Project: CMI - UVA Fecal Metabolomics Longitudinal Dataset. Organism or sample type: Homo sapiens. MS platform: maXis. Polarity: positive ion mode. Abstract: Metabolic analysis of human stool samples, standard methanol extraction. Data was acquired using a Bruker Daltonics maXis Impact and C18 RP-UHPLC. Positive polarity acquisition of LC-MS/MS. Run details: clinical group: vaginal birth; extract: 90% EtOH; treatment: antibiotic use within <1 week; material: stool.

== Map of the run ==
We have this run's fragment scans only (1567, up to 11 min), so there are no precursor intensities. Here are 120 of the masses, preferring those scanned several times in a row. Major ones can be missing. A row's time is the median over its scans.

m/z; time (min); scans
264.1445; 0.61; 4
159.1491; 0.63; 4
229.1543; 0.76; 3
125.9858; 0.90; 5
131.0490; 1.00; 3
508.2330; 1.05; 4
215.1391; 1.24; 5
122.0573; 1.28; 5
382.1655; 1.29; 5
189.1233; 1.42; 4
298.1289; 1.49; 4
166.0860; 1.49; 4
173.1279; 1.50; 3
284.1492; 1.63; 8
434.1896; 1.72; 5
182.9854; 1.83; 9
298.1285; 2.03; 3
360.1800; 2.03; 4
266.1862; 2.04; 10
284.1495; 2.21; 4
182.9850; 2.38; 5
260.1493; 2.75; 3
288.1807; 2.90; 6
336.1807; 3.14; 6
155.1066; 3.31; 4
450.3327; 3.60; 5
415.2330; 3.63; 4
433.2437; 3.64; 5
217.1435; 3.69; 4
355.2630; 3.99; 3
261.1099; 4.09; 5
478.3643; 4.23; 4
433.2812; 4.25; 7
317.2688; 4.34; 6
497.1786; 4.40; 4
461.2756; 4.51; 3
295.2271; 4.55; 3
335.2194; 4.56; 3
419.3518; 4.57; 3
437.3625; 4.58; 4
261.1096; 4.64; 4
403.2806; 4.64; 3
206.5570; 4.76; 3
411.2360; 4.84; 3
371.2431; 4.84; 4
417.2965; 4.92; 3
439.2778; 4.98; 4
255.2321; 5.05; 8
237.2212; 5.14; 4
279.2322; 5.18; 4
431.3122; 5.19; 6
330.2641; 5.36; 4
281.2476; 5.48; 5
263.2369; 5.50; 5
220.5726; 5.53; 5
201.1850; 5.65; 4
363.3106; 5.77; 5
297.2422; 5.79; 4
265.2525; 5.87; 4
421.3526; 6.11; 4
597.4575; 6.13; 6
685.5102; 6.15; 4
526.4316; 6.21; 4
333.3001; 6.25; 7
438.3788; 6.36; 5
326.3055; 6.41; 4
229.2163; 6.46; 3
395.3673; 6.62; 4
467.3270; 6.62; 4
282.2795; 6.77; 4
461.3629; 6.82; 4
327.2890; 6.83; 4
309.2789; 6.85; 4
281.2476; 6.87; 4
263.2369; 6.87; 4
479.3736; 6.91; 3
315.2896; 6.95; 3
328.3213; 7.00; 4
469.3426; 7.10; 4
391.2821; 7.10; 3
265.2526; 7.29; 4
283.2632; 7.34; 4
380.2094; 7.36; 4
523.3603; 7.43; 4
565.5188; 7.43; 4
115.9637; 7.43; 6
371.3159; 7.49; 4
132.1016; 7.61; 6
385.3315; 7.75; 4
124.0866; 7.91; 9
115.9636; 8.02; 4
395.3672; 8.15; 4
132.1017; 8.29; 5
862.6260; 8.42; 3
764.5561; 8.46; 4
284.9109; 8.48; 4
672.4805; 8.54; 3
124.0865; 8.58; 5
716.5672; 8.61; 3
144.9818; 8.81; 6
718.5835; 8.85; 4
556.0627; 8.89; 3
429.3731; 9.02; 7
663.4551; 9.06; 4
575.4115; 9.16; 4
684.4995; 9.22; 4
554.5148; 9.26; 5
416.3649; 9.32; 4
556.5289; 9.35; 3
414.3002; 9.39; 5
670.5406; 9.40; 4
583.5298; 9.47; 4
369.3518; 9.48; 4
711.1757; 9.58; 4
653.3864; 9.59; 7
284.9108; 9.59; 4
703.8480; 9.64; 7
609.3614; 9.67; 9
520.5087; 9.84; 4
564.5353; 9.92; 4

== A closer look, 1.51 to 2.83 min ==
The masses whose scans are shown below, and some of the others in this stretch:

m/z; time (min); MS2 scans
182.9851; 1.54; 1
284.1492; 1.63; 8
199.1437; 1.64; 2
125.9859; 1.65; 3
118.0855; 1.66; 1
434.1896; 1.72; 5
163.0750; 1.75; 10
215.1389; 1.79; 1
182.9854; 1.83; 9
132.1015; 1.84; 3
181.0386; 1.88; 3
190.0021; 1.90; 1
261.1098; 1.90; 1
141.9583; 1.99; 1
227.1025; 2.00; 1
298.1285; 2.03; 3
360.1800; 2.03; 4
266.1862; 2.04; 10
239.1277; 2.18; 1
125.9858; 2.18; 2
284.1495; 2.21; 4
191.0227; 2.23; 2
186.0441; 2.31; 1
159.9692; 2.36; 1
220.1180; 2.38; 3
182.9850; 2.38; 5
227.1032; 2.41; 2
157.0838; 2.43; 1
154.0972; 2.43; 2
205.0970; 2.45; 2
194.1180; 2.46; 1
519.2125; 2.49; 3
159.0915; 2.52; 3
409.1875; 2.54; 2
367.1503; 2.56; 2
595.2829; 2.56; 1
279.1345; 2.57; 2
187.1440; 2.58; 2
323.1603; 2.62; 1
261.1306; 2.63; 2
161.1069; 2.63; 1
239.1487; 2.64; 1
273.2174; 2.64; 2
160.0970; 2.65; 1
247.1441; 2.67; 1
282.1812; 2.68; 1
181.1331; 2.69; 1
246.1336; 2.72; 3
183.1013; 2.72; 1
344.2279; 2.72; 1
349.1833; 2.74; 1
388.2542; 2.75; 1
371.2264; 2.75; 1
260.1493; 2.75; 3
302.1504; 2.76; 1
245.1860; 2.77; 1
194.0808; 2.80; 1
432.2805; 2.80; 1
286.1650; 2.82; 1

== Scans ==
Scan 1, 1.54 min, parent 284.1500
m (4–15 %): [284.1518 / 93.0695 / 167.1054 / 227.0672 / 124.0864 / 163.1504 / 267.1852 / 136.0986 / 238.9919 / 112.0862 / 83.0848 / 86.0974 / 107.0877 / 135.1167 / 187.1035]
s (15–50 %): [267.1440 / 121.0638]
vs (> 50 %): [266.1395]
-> Tentative composition C14H22NO5+. A better scan would help confirm this.

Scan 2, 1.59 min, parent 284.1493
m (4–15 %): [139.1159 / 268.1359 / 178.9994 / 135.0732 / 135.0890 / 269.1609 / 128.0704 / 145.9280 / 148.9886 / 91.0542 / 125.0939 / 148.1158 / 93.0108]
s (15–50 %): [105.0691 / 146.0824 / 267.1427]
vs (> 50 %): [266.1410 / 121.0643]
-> Tentative composition C14H22NO5+.

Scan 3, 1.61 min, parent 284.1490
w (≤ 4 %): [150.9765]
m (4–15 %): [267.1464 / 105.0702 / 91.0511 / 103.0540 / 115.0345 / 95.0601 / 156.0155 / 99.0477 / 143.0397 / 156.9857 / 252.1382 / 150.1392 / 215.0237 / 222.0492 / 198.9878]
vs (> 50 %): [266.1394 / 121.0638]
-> Likely formula C14H21NO5 ([M+H]+, ion C14H22NO5+).

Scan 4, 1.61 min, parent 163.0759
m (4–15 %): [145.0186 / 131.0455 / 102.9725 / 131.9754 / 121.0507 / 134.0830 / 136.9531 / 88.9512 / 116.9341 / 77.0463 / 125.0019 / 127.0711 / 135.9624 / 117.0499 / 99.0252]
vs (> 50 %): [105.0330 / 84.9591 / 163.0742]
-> The ion is C10H11O2+. Possibly formed in the source.

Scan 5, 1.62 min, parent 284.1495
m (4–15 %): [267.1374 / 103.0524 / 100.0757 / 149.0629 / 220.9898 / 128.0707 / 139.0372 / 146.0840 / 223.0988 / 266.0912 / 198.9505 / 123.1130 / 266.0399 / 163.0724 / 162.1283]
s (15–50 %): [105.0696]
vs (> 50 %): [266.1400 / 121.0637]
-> Tentative composition C14H22NO5+. A better scan would help confirm this.

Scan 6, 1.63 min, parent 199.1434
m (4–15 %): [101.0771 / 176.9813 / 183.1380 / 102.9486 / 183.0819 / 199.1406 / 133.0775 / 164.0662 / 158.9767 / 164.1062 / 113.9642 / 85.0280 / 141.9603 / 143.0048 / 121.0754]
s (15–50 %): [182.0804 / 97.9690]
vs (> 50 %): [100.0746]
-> The ion at 100.0746 would be the monomer if this is a proton-bound dimer. By mass alone: 85.0280 C4H5O2+. No formula scored well. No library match.

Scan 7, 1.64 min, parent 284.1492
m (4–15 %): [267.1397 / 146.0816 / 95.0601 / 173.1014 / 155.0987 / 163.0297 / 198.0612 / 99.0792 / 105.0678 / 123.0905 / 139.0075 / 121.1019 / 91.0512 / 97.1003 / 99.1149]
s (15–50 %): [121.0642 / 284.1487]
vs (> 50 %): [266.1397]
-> Tentative composition C14H22NO5+.

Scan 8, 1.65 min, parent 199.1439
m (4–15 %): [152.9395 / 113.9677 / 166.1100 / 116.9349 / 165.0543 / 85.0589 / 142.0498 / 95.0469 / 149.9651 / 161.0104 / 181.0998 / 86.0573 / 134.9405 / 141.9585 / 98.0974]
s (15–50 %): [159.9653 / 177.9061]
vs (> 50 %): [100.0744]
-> The ion at 100.0744 would be the monomer if this is a proton-bound dimer. No formula scored well. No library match.

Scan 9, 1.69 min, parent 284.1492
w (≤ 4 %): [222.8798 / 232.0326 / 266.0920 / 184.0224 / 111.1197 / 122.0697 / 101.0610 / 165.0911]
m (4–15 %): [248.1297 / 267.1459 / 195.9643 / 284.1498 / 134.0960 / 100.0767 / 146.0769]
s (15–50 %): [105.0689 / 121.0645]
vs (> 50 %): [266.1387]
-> Likely formula C14H21NO5 ([M+H]+, ion C14H22NO5+).
Peak formulas, by exact mass:
  m/z 105.0689 C8H9+
  m/z 121.0645 C8H9O+
  m/z 134.0960 C9H12N+
  m/z 266.1387 C14H20NO4+ loss of H2O
  m/z 284.1498 C14H22NO5+ precursor
Candidates for C14H21NO5 [M+H]+, with the chance of each:
  3,4,5,6-tetrahydroxy-2-(2-phenylethylamino)hexanal, O=CC(NCCc1ccccc1)C(O)C(O)C(O)CO: 0.44
  not listed: 0.56

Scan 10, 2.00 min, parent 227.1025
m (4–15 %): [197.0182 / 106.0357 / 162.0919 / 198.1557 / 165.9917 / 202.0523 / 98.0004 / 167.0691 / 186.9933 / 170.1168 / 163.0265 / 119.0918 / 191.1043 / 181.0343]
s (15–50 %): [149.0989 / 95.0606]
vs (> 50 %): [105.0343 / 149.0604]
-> Precursor loses C5H8O4 to 95.0606. By mass alone: 95.0606 C5H7N2+. No formula scored well. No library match.

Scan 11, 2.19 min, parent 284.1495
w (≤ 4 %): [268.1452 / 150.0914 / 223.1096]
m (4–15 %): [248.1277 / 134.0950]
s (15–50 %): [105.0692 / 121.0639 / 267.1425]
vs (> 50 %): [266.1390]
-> Likely formula C14H21NO5 ([M+H]+, ion C14H22NO5+).
Peak formulas, by exact mass:
  m/z 105.0692 C8H9+
  m/z 121.0639 C8H9O+
  m/z 248.1277 C14H18NO3+ loss of 2 H2O
  m/z 266.1390 C14H20NO4+ loss of H2O
Candidates for C14H21NO5 [M+H]+, with the chance of each:
  3,4,5,6-tetrahydroxy-2-(2-phenylethylamino)hexanal, O=CC(NCCc1ccccc1)C(O)C(O)C(O)CO: 0.14
  OCC1OC(O)(CNCCc2ccccc2)C(O)C1O (in silico): 0.05
  OC1COC(O)(CNCCc2ccccc2)C(O)C1O (in silico): 0.05
  OCC1(O)OC(CNCCc2ccccc2)C(O)C1O: 0.03
  not listed: 0.73

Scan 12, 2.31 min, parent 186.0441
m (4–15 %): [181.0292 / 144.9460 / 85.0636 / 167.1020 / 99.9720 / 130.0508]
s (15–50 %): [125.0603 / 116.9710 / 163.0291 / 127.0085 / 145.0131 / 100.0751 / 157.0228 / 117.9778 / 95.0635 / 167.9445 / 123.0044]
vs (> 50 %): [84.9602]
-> No formula scored well. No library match.

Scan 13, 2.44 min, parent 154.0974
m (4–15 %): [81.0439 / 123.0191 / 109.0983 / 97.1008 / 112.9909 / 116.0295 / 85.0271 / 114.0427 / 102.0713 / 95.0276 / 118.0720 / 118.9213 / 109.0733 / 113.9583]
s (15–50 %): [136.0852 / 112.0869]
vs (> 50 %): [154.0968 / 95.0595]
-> Likely formula C7H11N3O ([M+H]+, ion C7H12N3O+).

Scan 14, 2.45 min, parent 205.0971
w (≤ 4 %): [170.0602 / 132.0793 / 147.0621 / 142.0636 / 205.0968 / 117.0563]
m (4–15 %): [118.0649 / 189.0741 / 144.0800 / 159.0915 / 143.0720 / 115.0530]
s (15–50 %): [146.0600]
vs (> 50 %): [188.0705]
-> Level 2: Tryptophan | C11H12N2O2 | [M+H]+ | NC(Cc1c[nH]c2ccccc12)C(=O)O Could also be O=C(O)CNCc1c[nH]c2ccccc12.
Peak formulas, by exact mass:
  m/z 115.0530 C9H7+ loss of C2H6N2O2
  m/z 118.0649 C8H8N+ loss of C3H5NO2
  m/z 144.0800 C10H10N+ loss of CH3NO2
  m/z 146.0600 C9H8NO+ loss of C2H5NO
  m/z 159.0915 C10H11N2+ loss of CH2O2
  m/z 170.0602 C11H8NO+ loss of H2O + NH3
  m/z 188.0705 C11H10NO2+ loss of NH3
  m/z 205.0968 C11H13N2O2+ precursor

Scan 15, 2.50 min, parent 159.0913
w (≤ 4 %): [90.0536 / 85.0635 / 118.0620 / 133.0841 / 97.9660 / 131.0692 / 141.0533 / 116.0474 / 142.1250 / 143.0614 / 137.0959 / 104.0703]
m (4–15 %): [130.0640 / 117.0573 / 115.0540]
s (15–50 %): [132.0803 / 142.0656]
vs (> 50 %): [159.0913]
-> Tentative composition C10H11N2+. Possibly formed in the source.
Peak formulas, by exact mass:
  m/z 115.0540 C9H7+ loss of CH4N2
  m/z 117.0573 C8H7N+•
  m/z 130.0640 C9H8N+ loss of CH3N
  m/z 132.0803 C9H10N+ loss of HCN
  m/z 142.0656 C10H8N+ loss of NH3
  m/z 159.0913 C10H11N2+ precursor

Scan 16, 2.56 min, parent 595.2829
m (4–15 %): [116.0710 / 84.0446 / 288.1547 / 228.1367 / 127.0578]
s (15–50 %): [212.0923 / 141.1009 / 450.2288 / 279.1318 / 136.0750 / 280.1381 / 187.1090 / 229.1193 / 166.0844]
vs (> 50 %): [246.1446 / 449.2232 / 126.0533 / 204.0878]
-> Precursor loses C6H10O4 to 449.2232. By mass alone: 84.0446 C4H6NO+. No formula scored well. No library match.

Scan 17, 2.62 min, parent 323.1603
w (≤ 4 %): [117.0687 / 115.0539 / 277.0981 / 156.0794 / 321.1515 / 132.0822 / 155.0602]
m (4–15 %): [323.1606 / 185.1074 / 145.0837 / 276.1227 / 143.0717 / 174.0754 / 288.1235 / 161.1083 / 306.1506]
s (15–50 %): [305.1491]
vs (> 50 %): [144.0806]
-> Likely formula C16H22N2O5 ([M+H]+, ion C16H23N2O5+).
Peak formulas, by exact mass:
  m/z 144.0806 C10H10N+
  m/z 174.0754 C7H12NO4+
  m/z 185.1074 C12H13N2+
  m/z 276.1227 C15H18NO4+ loss of CH5NO
  m/z 288.1235 C16H18NO4+ loss of H2O + NH3
  m/z 305.1491 C16H21N2O4+ loss of H2O
  m/z 323.1606 C16H23N2O5+ precursor
Candidates for C16H22N2O5 [M+H]+, with the chance of each:
  OCC1OC(O)C(NCCc2c[nH]c3ccccc23)C(O)C1O (in silico): 0.12
  NCCc1cn(C2OC(CO)C(O)C(O)C2O)c2ccccc12: 0.06
  OCC1OC(NCCc2c[nH]c3ccccc23)C(O)C(O)C1O (in silico): 0.04
  not listed: 0.78

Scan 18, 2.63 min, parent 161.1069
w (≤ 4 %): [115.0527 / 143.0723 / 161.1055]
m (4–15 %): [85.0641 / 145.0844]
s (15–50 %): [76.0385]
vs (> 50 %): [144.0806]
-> Tentative composition C10H13N2+. This ion alone may not settle the call.
Peak formulas, by exact mass:
  m/z 144.0806 C10H10N+ loss of NH3
  m/z 161.1055 C10H13N2+ precursor

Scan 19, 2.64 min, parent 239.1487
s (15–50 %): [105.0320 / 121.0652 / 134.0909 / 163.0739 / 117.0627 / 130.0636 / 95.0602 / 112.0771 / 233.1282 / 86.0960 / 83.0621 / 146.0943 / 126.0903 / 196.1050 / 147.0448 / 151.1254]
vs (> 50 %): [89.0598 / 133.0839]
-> By mass alone: 95.0602 C5H7N2+, 89.0598 C4H9O2+, 86.0960 C5H12N+. Often a marker: 89.0598 (polyethylene glycol unit), 86.0960 (leucine or isoleucine immonium); isomers are possible. No formula scored well. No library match.

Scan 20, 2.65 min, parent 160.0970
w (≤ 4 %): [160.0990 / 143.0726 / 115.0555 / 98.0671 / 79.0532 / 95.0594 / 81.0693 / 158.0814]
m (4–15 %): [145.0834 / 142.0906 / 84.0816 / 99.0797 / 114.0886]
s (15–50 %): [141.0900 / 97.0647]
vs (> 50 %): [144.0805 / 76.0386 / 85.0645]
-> Likely formula C7H13NO3 ([M+H]+, ion C7H14NO3+). Some main peaks are unassigned, so the spectrum may be mixed.

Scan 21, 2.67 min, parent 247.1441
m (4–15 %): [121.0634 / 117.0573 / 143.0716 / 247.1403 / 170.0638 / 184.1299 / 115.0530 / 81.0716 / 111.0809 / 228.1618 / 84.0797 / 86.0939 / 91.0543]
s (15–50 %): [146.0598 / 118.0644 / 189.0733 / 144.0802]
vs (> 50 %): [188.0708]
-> The ion is C14H19N2O2+.
Peak formulas, by exact mass:
  m/z 84.0797 C5H10N+
  m/z 91.0543 C7H7+
  m/z 111.0809 C7H11O+
  m/z 117.0573 C8H7N+•
  m/z 118.0644 C8H8N+
  m/z 144.0802 C10H10N+
  m/z 146.0598 C9H8NO+
  m/z 188.0708 C11H10NO2+ loss of C3H9N

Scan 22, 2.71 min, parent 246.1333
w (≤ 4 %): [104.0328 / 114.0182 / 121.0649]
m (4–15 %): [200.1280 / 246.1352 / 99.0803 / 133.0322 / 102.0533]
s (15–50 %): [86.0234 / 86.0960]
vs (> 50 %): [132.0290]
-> Likely formula C11H19NO5 ([M+H]+, ion C11H20NO5+).
Peak formulas, by exact mass:
  m/z 86.0234 C3H4NO2+
  m/z 86.0960 C5H12N+
  m/z 99.0803 C6H11O+
  m/z 132.0290 C4H6NO4+
  m/z 200.1280 C10H18NO3+ loss of CH2O2
  m/z 246.1352 C11H20NO5+ precursor
Candidates for C11H19NO5 [M+H]+, with the chance of each:
  CCCCCC(=O)CC(NCC(=O)O)C(=O)O (in silico): 0.20
  not listed: 0.80

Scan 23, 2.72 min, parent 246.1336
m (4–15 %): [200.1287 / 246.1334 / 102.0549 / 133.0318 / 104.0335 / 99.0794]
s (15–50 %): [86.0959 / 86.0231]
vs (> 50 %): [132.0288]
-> Likely formula C11H19NO5 ([M+H]+, ion C11H20NO5+).
Peak formulas, by exact mass:
  m/z 86.0231 C3H4NO2+
  m/z 86.0959 C5H12N+
  m/z 99.0794 C6H11O+
  m/z 102.0549 C4H8NO2+
  m/z 104.0335 C3H6NO3+
  m/z 132.0288 C4H6NO4+
  m/z 200.1287 C10H18NO3+ loss of CH2O2
  m/z 246.1334 C11H20NO5+ precursor
Candidates for C11H19NO5 [M+H]+, with the chance of each:
  CCCCCC(=O)CC(NCC(=O)O)C(=O)O (in silico): 0.20
  not listed: 0.80

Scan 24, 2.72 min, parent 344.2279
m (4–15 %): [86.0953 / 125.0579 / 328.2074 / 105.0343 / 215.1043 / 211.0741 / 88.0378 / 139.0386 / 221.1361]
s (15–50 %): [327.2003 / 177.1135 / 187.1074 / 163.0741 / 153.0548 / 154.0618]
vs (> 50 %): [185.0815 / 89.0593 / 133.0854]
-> [M+NH4]+ of C14H30O8; best candidate, uncertain: heptaethylene glycol, OCCOCCOCCOCCOCCOCCOCCO. This spectrum alone may not be enough to confirm it.
Peak formulas, by exact mass:
  m/z 89.0593 C4H9O2+
  m/z 105.0343 C7H5O+
  m/z 133.0854 C6H13O3+
  m/z 139.0386 C7H7O3+
  m/z 153.0548 C8H9O3+
  m/z 154.0618 C8H10O3+•
  m/z 163.0741 C10H11O2+
  m/z 185.0815 C9H13O4+
  m/z 327.2003 C14H31O8+ loss of NH3
Candidates for C14H30O8 [M+NH4]+, with the chance of each:
  heptaethylene glycol, OCCOCCOCCOCCOCCOCCOCCO: 0.63
  not listed: 0.37

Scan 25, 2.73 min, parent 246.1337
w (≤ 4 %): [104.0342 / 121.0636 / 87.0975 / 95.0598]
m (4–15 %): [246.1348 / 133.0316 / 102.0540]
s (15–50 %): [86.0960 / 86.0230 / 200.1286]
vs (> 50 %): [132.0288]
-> Likely formula C11H19NO5 ([M+H]+, ion C11H20NO5+).
Peak formulas, by exact mass:
  m/z 86.0230 C3H4NO2+
  m/z 86.0960 C5H12N+
  m/z 102.0540 C4H8NO2+
  m/z 132.0288 C4H6NO4+
  m/z 200.1286 C10H18NO3+ loss of CH2O2
  m/z 246.1348 C11H20NO5+ precursor
Candidates for C11H19NO5 [M+H]+, with the chance of each:
  CCCCCC(=O)CC(NCC(=O)O)C(=O)O (in silico): 0.20
  not listed: 0.80

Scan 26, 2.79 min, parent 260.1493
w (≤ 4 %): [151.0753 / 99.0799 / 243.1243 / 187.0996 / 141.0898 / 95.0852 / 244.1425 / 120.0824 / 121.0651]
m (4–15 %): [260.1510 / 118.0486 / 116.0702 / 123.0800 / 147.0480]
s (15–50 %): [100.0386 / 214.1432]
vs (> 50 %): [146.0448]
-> Likely formula C12H21NO5 ([M+H]+, ion C12H22NO5+). Likely class: Carboxylic acids and derivatives.
Peak formulas, by exact mass:
  m/z 100.0386 C4H6NO2+
  m/z 116.0702 C5H10NO2+
  m/z 123.0800 C8H11O+
  m/z 146.0448 C5H8NO4+
  m/z 214.1432 C11H20NO3+ loss of CH2O2
  m/z 260.1510 C12H22NO5+ precursor
Candidates for C12H21NO5 [M+H]+, with the chance of each:
  CCCCCC(=O)CC(NC(C)C(=O)O)C(=O)O (in silico): 0.20
  not listed: 0.80

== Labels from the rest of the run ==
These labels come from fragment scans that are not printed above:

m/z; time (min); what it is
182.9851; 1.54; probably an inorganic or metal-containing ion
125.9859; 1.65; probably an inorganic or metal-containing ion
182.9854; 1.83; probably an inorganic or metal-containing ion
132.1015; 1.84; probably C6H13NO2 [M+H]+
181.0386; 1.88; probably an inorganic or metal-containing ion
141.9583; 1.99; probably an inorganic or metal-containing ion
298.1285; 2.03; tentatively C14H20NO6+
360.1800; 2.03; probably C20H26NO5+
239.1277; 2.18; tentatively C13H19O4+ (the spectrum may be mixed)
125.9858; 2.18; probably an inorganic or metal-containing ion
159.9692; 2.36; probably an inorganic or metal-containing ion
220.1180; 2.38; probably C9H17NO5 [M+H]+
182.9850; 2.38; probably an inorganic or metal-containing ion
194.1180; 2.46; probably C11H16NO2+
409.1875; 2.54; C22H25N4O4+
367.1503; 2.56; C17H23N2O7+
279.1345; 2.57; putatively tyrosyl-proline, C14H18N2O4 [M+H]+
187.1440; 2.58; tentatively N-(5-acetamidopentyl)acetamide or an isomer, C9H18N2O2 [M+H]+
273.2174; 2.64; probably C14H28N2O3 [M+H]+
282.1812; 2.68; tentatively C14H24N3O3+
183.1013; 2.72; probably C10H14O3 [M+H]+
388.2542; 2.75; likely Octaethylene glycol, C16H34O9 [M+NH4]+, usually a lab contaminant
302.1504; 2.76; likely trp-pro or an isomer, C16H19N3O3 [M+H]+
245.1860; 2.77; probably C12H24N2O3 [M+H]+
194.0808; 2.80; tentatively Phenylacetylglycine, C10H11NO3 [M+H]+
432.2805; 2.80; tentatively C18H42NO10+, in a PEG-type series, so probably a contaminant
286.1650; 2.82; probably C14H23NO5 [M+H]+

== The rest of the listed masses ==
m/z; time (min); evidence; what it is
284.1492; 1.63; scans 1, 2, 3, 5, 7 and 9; probably C14H21NO5 [M+H]+
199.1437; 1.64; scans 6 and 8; unlabelled
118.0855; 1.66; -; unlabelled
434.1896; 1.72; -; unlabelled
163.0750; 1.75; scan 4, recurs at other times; probably C10H11O2+ (perhaps background, or a peak's tail)
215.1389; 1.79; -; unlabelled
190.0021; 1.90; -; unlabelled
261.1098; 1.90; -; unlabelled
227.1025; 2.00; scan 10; unlabelled
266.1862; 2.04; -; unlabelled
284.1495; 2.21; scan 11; probably C14H21NO5 [M+H]+
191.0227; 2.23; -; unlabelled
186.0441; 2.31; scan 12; unlabelled
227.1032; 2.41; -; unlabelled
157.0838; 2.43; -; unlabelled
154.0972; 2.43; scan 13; probably C7H11N3O [M+H]+
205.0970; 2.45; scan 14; putatively Tryptophan or an isomer, C11H12N2O2 [M+H]+
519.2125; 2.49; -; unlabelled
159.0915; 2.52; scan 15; tentatively C10H11N2+
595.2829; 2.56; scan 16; unlabelled
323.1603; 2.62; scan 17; probably C16H22N2O5 [M+H]+
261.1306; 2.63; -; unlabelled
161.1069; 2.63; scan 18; tentatively C10H13N2+
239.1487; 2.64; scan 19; unlabelled
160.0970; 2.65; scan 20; probably C7H13NO3 [M+H]+ (the spectrum may be mixed)
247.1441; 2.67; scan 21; C14H19N2O2+
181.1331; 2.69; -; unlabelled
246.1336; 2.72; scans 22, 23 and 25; probably C11H19NO5 [M+H]+
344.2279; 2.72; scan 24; tentatively heptaethylene glycol, C14H30O8 [M+NH4]+, usually a lab contaminant
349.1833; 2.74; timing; probably [M+Na]+ of the molecule that gives 344.2279 (tentatively heptaethylene glycol), usually a lab contaminant
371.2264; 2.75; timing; probably [M+H]+ of the molecule that gives 388.2542 (likely Octaethylene glycol), usually a lab contaminant
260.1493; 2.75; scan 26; probably C12H21NO5 [M+H]+

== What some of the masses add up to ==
- At 2.72 min, 2 masses probably come from one molecule, tentatively heptaethylene glycol (C14H30O8), usually a lab contaminant: 344.2279 [M+NH4]+ and 349.1833 [M+Na]+.
- At 2.75 min, 2 masses probably come from one molecule, likely Octaethylene glycol (C16H34O9), usually a lab contaminant: 388.2542 [M+NH4]+ and 371.2264 [M+H]+.